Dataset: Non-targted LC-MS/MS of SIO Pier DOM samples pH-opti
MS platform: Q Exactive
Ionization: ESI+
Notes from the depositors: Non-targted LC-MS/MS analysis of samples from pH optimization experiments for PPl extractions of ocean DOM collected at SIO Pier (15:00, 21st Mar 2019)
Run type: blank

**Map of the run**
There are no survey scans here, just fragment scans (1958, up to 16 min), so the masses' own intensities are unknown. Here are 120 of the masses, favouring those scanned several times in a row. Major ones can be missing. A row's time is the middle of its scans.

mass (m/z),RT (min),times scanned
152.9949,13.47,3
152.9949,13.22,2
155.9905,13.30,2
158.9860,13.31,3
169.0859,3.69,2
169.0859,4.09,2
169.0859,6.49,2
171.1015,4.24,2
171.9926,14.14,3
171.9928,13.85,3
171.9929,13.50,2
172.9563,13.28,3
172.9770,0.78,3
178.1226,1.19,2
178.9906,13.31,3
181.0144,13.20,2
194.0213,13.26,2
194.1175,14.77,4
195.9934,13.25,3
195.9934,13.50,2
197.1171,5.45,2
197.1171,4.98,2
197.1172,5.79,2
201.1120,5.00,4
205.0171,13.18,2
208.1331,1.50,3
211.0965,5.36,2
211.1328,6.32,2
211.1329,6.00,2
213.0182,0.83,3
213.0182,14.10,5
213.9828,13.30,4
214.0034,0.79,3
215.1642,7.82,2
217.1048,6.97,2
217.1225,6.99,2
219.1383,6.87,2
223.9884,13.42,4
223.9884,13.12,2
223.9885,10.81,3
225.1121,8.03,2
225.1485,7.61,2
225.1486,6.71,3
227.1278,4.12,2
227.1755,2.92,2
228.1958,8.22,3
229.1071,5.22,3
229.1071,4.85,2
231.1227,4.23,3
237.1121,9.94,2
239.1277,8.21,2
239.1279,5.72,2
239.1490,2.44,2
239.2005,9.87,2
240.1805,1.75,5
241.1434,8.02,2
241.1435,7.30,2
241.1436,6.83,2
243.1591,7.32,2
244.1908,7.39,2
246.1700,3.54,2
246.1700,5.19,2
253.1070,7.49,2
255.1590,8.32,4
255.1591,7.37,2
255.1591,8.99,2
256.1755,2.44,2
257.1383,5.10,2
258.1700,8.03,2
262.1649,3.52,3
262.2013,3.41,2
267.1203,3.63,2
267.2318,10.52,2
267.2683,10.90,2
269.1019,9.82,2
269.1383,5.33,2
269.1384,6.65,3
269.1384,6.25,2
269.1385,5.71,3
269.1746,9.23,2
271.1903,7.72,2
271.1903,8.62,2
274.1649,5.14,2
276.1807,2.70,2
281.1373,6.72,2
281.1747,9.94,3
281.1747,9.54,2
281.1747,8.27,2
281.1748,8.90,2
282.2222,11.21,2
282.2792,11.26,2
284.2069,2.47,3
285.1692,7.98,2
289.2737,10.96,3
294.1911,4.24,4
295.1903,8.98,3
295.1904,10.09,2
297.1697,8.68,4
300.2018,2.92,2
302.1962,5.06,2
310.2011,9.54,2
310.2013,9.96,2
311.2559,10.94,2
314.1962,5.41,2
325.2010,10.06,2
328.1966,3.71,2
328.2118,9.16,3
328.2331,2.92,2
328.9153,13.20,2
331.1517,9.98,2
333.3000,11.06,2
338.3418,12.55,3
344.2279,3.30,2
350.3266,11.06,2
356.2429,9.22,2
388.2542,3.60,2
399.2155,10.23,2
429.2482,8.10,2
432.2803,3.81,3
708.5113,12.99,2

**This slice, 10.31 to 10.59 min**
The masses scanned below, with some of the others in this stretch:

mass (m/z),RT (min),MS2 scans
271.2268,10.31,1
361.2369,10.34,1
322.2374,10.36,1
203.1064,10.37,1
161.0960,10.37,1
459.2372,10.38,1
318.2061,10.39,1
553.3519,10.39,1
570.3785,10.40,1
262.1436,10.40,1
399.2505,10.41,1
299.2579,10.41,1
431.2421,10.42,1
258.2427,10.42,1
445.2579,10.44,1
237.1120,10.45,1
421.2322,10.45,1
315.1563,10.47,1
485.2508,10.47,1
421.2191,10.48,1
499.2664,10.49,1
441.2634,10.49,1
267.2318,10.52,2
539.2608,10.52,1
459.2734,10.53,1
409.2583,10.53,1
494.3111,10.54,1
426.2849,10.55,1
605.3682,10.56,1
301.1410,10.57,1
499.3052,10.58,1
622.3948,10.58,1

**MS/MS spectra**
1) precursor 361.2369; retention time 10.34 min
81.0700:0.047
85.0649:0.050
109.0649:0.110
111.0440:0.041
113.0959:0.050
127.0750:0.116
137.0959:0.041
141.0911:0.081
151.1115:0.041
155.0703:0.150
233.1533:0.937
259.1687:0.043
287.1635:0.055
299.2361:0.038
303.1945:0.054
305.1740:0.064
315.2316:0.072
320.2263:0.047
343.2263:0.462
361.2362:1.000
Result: The ion is C22H33O4+. Confidence 0.98.
Fragment ions: 81.0700: C6H9+; 85.0649: C5H9O+; 109.0649: C7H9O+; 111.0440: C6H7O2+; 113.0959: C7H13O+; 127.0750: C7H11O2+; 137.0959: C9H13O+; 141.0911: C8H13O2+; 151.1115: C10H15O+; 155.0703: C8H11O3+; 233.1533: C15H21O2+ (loss of C7H12O2); 259.1687: C17H23O2+ (loss of C5H10O2); 287.1635: C18H23O3+ (loss of C4H10O); 299.2361: C21H31O+ (loss of CH2O3); 303.1945: C19H27O3+ (loss of C3H6O); 305.1740: C18H25O4+ (loss of C4H8); 315.2316: C21H31O2+ (loss of CH2O2); 343.2263: C22H31O3+ (loss of H2O); 361.2362: precursor

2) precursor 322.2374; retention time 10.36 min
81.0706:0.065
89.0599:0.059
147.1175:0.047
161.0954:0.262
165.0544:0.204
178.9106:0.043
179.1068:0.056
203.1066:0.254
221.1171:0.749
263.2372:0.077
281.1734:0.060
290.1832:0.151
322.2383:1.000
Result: The ion is C19H32NO3+. Confidence 0.99.
Fragment ions: 81.0706: C6H9+; 147.1175: C11H15+ (loss of C8H17NO3); 161.0954: C11H13O+ (loss of C8H19NO2); 165.0544: C9H9O3+ (loss of C10H23N); 179.1068: C11H15O2+ (loss of C8H17NO); 221.1171: C13H17O3+ (loss of C6H15N); 263.2372: C18H31O+ (loss of CHNO2); 322.2383: precursor

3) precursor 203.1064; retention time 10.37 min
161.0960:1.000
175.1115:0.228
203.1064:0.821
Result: The ion is C13H15O2+. Confidence 1.00.
Fragment ions: 161.0960: C11H13O+ (loss of C2H2O); 175.1115: C12H15O+ (loss of CO); 203.1064: precursor

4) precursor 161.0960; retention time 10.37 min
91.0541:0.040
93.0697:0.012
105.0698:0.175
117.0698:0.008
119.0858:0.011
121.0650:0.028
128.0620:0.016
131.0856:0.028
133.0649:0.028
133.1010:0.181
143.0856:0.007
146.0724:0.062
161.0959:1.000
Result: Level 3: related to the [M+H]+ ion of 4-Phenyl-3-buten-2-one, CC(=O)C=Cc1ccccc1, with +CH2 (+14.0157 Da). That gives C11H12O ([M+H]+). Likely change: one more CH2 (methylated form or homolog). The link is tentative.
Fragment ions: 91.0541: C7H7+ (loss of C4H6O); 93.0697: C7H9+ (loss of C4H4O); 105.0698: C8H9+ (loss of C3H4O); 117.0698: C9H9+ (loss of C2H4O); 119.0858: C9H11+ (loss of C2H2O); 121.0650: C8H9O+ (loss of C3H4); 131.0856: C10H11+ (loss of CH2O); 133.1010: C10H13+ (loss of CO); 143.0856: C11H11+ (loss of H2O); 146.0724: C10H10O+•; 161.0959: precursor

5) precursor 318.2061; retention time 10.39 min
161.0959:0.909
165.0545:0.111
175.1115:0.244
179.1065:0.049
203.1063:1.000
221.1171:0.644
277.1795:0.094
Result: The ion is C19H28NO3+. Confidence 0.99.
Fragment ions: 161.0959: C11H13O+ (loss of C8H15NO2); 165.0545: C9H9O3+ (loss of C10H19N); 175.1115: C12H15O+ (loss of C7H13NO2); 179.1065: C11H15O2+ (loss of C8H13NO); 203.1063: C13H15O2+ (loss of C6H13NO); 221.1171: C13H17O3+ (loss of C6H11N); 277.1795: C17H25O3+ (loss of C2H3N)

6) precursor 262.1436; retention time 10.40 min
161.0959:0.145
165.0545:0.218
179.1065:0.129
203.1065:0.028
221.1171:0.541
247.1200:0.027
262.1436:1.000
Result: The ion is C15H20NO3+. Confidence 0.99.
Fragment ions: 161.0959: C11H13O+ (loss of C4H7NO2); 165.0545: C9H9O3+ (loss of C6H11N); 179.1065: C11H15O2+ (loss of C4H5NO); 203.1065: C13H15O2+ (loss of C2H5NO); 221.1171: C13H17O3+ (loss of C2H3N); 262.1436: precursor

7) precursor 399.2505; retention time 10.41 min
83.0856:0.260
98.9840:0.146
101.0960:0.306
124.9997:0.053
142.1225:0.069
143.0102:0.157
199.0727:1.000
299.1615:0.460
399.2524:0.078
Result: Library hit: Tri(butoxyethyl)phosphate; C18H39O7P; [M+H]+; CCCCOCCOP(=O)(OCCOCCCC)OCCOCCCC. Belongs to Organic acids and derivatives > Organic phosphoric acids and derivatives.
Fragment ions: 83.0856: C6H11+; 98.9840: H4O4P+; 101.0960: C6H13O+ (*CCOCCCC); 124.9997: C2H6O4P+; 143.0102: C2H8O5P+; 199.0727: C6H16O5P+; 299.1615: C12H28O6P+ (*OP(=O)(OCCOCCCC)OCCOCCCC); 399.2524: precursor

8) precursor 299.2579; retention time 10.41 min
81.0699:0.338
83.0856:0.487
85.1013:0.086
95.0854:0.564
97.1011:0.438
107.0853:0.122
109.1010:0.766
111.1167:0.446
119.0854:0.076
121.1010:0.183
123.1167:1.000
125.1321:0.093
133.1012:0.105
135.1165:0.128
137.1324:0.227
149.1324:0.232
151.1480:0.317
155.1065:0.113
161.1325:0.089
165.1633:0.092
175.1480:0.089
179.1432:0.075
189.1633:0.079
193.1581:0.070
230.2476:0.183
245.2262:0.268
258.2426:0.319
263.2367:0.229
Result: The ion is C18H35O3+. Confidence 1.00.
Fragment ions: 81.0699: C6H9+; 83.0856: C6H11+; 85.1013: C6H13+; 95.0854: C7H11+; 97.1011: C7H13+; 107.0853: C8H11+; 109.1010: C8H13+ (loss of C10H22O3); 111.1167: C8H15+ (loss of C10H20O3); 119.0854: C9H11+; 121.1010: C9H13+; 123.1167: C9H15+ (loss of C9H20O3); 125.1321: C9H17+ (loss of C9H18O3); 133.1012: C10H13+; 135.1165: C10H15+; 137.1324: C10H17+ (loss of C8H18O3); 149.1324: C11H17+; 151.1480: C11H19+ (loss of C7H16O3); 155.1065: C9H15O2+ (loss of C9H20O); 161.1325: C12H17+; 165.1633: C12H21+ (loss of C6H14O3); 245.2262: C18H29+ (loss of 3 H2O); 263.2367: C18H31O+ (loss of 2 H2O)

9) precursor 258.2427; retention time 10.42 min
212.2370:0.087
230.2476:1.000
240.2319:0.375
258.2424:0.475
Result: The ion is C15H32NO2+. Confidence 1.00.
Fragment ions: 212.2370: C14H30N+ (loss of CH2O2); 230.2476: C14H32NO+ (loss of CO); 240.2319: C15H30NO+ (loss of H2O); 258.2424: precursor

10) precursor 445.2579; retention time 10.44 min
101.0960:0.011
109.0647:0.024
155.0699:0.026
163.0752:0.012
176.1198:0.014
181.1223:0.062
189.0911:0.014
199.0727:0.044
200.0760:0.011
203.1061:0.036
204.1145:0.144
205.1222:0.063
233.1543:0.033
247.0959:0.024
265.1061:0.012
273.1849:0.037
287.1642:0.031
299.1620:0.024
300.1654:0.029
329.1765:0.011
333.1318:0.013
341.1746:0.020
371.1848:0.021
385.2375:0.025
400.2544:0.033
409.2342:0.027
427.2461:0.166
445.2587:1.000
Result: Tentative composition C26H37O6+. Confidence 0.57.
Fragment ions: 101.0960: C6H13O+; 109.0647: C7H9O+; 155.0699: C8H11O3+; 163.0752: C10H11O2+; 181.1223: C11H17O2+; 189.0911: C12H13O2+; 203.1061: C13H15O2+; 204.1145: C13H16O2+•; 205.1222: C13H17O2+; 233.1543: C15H21O2+; 247.0959: C14H15O4+ (loss of C12H22O2); 265.1061: C14H17O5+ (loss of C12H20O); 273.1849: C18H25O2+ (loss of C8H12O4); 287.1642: C18H23O3+ (loss of C8H14O3); 341.1746: C21H25O4+ (loss of C5H12O2); 371.1848: C22H27O5+ (loss of C4H10O); 385.2375: C24H33O4+ (loss of C2H4O2); 445.2587: precursor

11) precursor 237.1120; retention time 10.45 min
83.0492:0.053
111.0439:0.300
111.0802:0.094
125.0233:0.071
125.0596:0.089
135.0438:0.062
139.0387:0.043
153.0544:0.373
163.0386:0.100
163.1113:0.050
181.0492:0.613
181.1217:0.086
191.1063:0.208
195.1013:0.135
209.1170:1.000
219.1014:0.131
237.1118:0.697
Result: The ion is C13H17O4+. Confidence 0.99.
Fragment ions: 83.0492: C5H7O+ (loss of C8H10O3); 111.0439: C6H7O2+ (loss of C7H10O2); 111.0802: C7H11O+ (loss of C6H6O3); 125.0233: C6H5O3+ (loss of C7H12O); 125.0596: C7H9O2+ (loss of C6H8O2); 135.0438: C8H7O2+ (loss of C5H10O2); 139.0387: C7H7O3+ (loss of C6H10O); 153.0544: C8H9O3+ (loss of C5H8O); 163.0386: C9H7O3+ (loss of C4H10O); 163.1113: C11H15O+ (loss of C2H2O3); 181.0492: C9H9O4+ (loss of C4H8); 181.1217: C11H17O2+ (loss of C2O2); 191.1063: C12H15O2+ (loss of CH2O2); 195.1013: C11H15O3+ (loss of C2H2O); 209.1170: C12H17O3+ (loss of CO); 219.1014: C13H15O3+ (loss of H2O); 237.1118: precursor

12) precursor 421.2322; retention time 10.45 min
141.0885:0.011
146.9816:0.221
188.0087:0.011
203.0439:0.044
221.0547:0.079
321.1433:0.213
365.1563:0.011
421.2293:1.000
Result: Comes out with scan 7, and the two masses fit one molecule, C18H39O7P, as [M+H]+ there and [M+Na]+ here. [M+Na]+ of Tri(butoxyethyl)phosphate (C18H39O7P); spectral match. CCCCOCCOP(=O)(OCCOCCCC)OCCOCCCC. (Organic acids and derivatives / Organic phosphoric acids and derivatives).
Fragment ions: 141.0885: C6H14NaO2+; 146.9816: C2H5NaO4P+; 203.0439: C6H13NaO4P+; 221.0547: C6H15NaO5P+; 321.1433: C12H27NaO6P+ (loss of C6H12O); 421.2293: precursor

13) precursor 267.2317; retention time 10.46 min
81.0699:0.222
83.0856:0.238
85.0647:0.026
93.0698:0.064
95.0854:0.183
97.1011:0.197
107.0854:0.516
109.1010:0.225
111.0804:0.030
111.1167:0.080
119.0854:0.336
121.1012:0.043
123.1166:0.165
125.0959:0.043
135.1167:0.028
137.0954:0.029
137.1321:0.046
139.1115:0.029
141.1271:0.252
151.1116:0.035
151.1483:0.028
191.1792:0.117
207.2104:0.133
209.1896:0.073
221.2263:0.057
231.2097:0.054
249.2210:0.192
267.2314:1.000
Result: The ion is C17H31O2+. Confidence 0.99.
Fragment ions: 81.0699: C6H9+ (loss of C11H22O2); 83.0856: C6H11+ (loss of C11H20O2); 85.0647: C5H9O+ (loss of C12H22O); 93.0698: C7H9+ (loss of C10H22O2); 95.0854: C7H11+ (loss of C10H20O2); 97.1011: C7H13+ (loss of C10H18O2); 107.0854: C8H11+ (loss of C9H20O2); 109.1010: C8H13+ (loss of C9H18O2); 111.0804: C7H11O+ (loss of C10H20O); 111.1167: C8H15+ (loss of C9H16O2); 119.0854: C9H11+; 121.1012: C9H13+ (loss of C8H18O2); 123.1166: C9H15+ (loss of C8H16O2); 125.0959: C8H13O+ (loss of C9H18O); 135.1167: C10H15+ (loss of C7H16O2); 137.0954: C9H13O+ (loss of C8H18O); 137.1321: C10H17+ (loss of C7H14O2); 139.1115: C9H15O+ (loss of C8H16O); 141.1271: C9H17O+ (loss of C8H14O); 151.1116: C10H15O+ (loss of C7H16O); 151.1483: C11H19+ (loss of C6H12O2); 191.1792: C14H23+ (loss of C3H8O2); 207.2104: C15H27+ (loss of C2H4O2); 209.1896: C14H25O+ (loss of C3H6O); 221.2263: C16H29+ (loss of CH2O2); 231.2097: C17H27+ (loss of 2 H2O); 249.2210: C17H29O+ (loss of H2O); 267.2314: precursor

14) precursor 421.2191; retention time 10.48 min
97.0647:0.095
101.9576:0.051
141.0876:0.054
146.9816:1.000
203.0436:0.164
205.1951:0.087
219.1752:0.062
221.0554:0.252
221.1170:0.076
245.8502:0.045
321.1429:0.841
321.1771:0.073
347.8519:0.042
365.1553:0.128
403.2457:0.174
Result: Mass differences fit C4H8 to 365.1553. Low-mass fragments fit 97.0647 C6H9O+.

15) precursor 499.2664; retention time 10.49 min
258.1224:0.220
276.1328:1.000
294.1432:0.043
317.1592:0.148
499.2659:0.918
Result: Likely formula C27H40O7 ([M+Na]+, ion C27H40NaO7+). This ion alone may not settle the call. Confidence 0.71.
Fragment ions: 258.1224: C14H19NaO3+•; 276.1328: C14H21NaO4+•; 317.1592: C15H25O7+ (loss of C12H15Na); 499.2659: precursor

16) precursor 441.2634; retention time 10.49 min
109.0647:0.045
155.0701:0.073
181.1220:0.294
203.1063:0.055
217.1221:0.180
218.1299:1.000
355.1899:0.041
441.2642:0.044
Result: The ion is C27H37O5+. Confidence 0.91.
Fragment ions: 109.0647: C7H9O+; 155.0701: C8H11O3+; 181.1220: C11H17O2+; 203.1063: C13H15O2+; 217.1221: C14H17O2+; 218.1299: C14H18O2+•; 355.1899: C22H27O4+ (loss of C5H10O); 441.2642: precursor

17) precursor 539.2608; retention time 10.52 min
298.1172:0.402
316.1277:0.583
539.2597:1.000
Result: Not annotated.

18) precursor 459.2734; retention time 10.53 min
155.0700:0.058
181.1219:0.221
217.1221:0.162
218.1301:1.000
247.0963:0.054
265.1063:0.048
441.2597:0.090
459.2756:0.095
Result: Tentative composition C27H39O6+. This ion alone may not settle the call. Confidence 0.78.
Fragment ions: 155.0700: C8H11O3+; 181.1219: C11H17O2+; 217.1221: C14H17O2+; 218.1301: C14H18O2+•; 247.0963: C14H15O4+; 265.1063: C14H17O5+ (loss of C13H22O); 459.2756: precursor

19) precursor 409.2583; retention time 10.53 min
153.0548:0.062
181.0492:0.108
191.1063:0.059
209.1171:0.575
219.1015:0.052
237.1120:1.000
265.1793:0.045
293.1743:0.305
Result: Tentative composition C23H37O6+. Confidence 0.85.
Fragment ions: 153.0548: C8H9O3+; 181.0492: C9H9O4+; 191.1063: C12H15O2+; 209.1171: C12H17O3+; 219.1015: C13H15O3+ (loss of C10H22O3); 237.1120: C13H17O4+ (loss of C10H20O2); 265.1793: C16H25O3+ (loss of C7H12O3); 293.1743: C17H25O4+ (loss of C6H12O2)

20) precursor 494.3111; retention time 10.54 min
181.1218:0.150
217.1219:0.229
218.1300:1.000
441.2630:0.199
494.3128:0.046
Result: Appears at about the same time as scan 15, and together they fit one molecule, C27H40O7, as [M+Na]+ there and [M+NH4]+ here. The ion is then C27H44NO7+.
Fragment ions: 181.1218: C11H17O2+; 217.1219: C14H17O2+; 218.1300: C14H18O2+•; 441.2630: C27H37O5+ (loss of 2 H2O + NH3); 494.3128: precursor

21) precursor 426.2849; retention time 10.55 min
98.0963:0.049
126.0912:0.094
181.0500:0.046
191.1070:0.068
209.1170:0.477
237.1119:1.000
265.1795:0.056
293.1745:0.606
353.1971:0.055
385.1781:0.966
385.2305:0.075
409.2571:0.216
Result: Likely formula C23H36O6 ([M+NH4]+, ion C23H40NO6+). Confidence 0.88.
Fragment ions: 181.0500: C9H9O4+; 191.1070: C12H15O2+; 209.1170: C12H17O3+; 237.1119: C13H17O4+ (loss of C10H23NO2); 265.1795: C16H25O3+ (loss of C7H15NO3); 293.1745: C17H25O4+ (loss of C6H15NO2); 409.2571: C23H37O6+ (loss of NH3)

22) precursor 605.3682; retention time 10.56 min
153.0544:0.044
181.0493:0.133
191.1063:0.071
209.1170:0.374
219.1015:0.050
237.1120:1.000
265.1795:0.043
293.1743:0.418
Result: Ranked ion formulas (unconfirmed): C34H53O9+ 0.90. The first would be C34H52O9 as [M+H]+. Under C34H53O9+: assigned product ions: 293.1743 C17H25O4+, 265.1795 C16H25O3+, 237.1120 C13H17O4+, 219.1015 C13H15O3+, 209.1170 C12H17O3+, 191.1063 C12H15O2+, 181.0493 C9H9O4+, 153.0544 C8H9O3+.

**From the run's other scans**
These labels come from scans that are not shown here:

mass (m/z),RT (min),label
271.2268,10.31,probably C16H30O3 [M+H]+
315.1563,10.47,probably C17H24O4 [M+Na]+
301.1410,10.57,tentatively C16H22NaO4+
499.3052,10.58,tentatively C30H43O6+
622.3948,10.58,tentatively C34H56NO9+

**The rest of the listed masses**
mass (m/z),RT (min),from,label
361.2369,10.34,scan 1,C22H33O4+
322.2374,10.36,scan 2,C19H32NO3+
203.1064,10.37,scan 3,C13H15O2+
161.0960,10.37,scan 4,probably C11H12O [M+H]+
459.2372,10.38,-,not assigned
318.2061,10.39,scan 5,C19H28NO3+
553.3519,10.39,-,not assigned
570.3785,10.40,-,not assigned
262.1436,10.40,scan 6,C15H20NO3+
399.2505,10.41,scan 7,"putatively Tri(butoxyethyl)phosphate, C18H39O7P [M+H]+, usually a lab contaminant"
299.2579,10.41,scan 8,C18H35O3+
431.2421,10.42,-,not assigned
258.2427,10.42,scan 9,C15H32NO2+
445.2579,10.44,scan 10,tentatively C26H37O6+
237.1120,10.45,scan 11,C13H17O4+
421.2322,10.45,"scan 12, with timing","probably [M+Na]+ of the molecule that gives 399.2505 (putatively Tri(butoxyethyl)phosphate), usually a lab contaminant"
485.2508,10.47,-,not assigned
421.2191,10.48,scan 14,not assigned
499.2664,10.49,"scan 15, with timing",probably [M+Na]+ of the molecule that gives 494.3111 (C27H40O7)
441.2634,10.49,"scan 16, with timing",probably [M+H-2H2O]+ of the molecule that gives 494.3111 (C27H40O7)
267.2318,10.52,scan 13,C17H31O2+
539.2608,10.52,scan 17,not assigned
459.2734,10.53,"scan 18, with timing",probably [M+H-H2O]+ of the molecule that gives 494.3111 (C27H40O7)
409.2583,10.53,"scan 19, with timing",probably [M+H]+ of the molecule that gives 426.2849 (C23H36O6)
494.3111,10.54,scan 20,probably C27H40O7 [M+NH4]+
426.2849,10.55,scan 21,probably C23H36O6 [M+NH4]+
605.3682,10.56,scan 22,not assigned

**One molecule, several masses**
- At 10.41 min, 2 masses probably come from one molecule, putatively Tri(butoxyethyl)phosphate (C18H39O7P), usually a lab contaminant: 399.2505 [M+H]+ and 421.2322 [M+Na]+.
- At 10.54 min, 4 masses probably come from one molecule, C27H40O7: 494.3111 [M+NH4]+, 499.2664 [M+Na]+, 459.2734 [M+H-H2O]+ and 441.2634 [M+H-2H2O]+.
- At 10.55 min, 2 masses probably come from one molecule, C23H36O6: 426.2849 [M+NH4]+ and 409.2583 [M+H]+.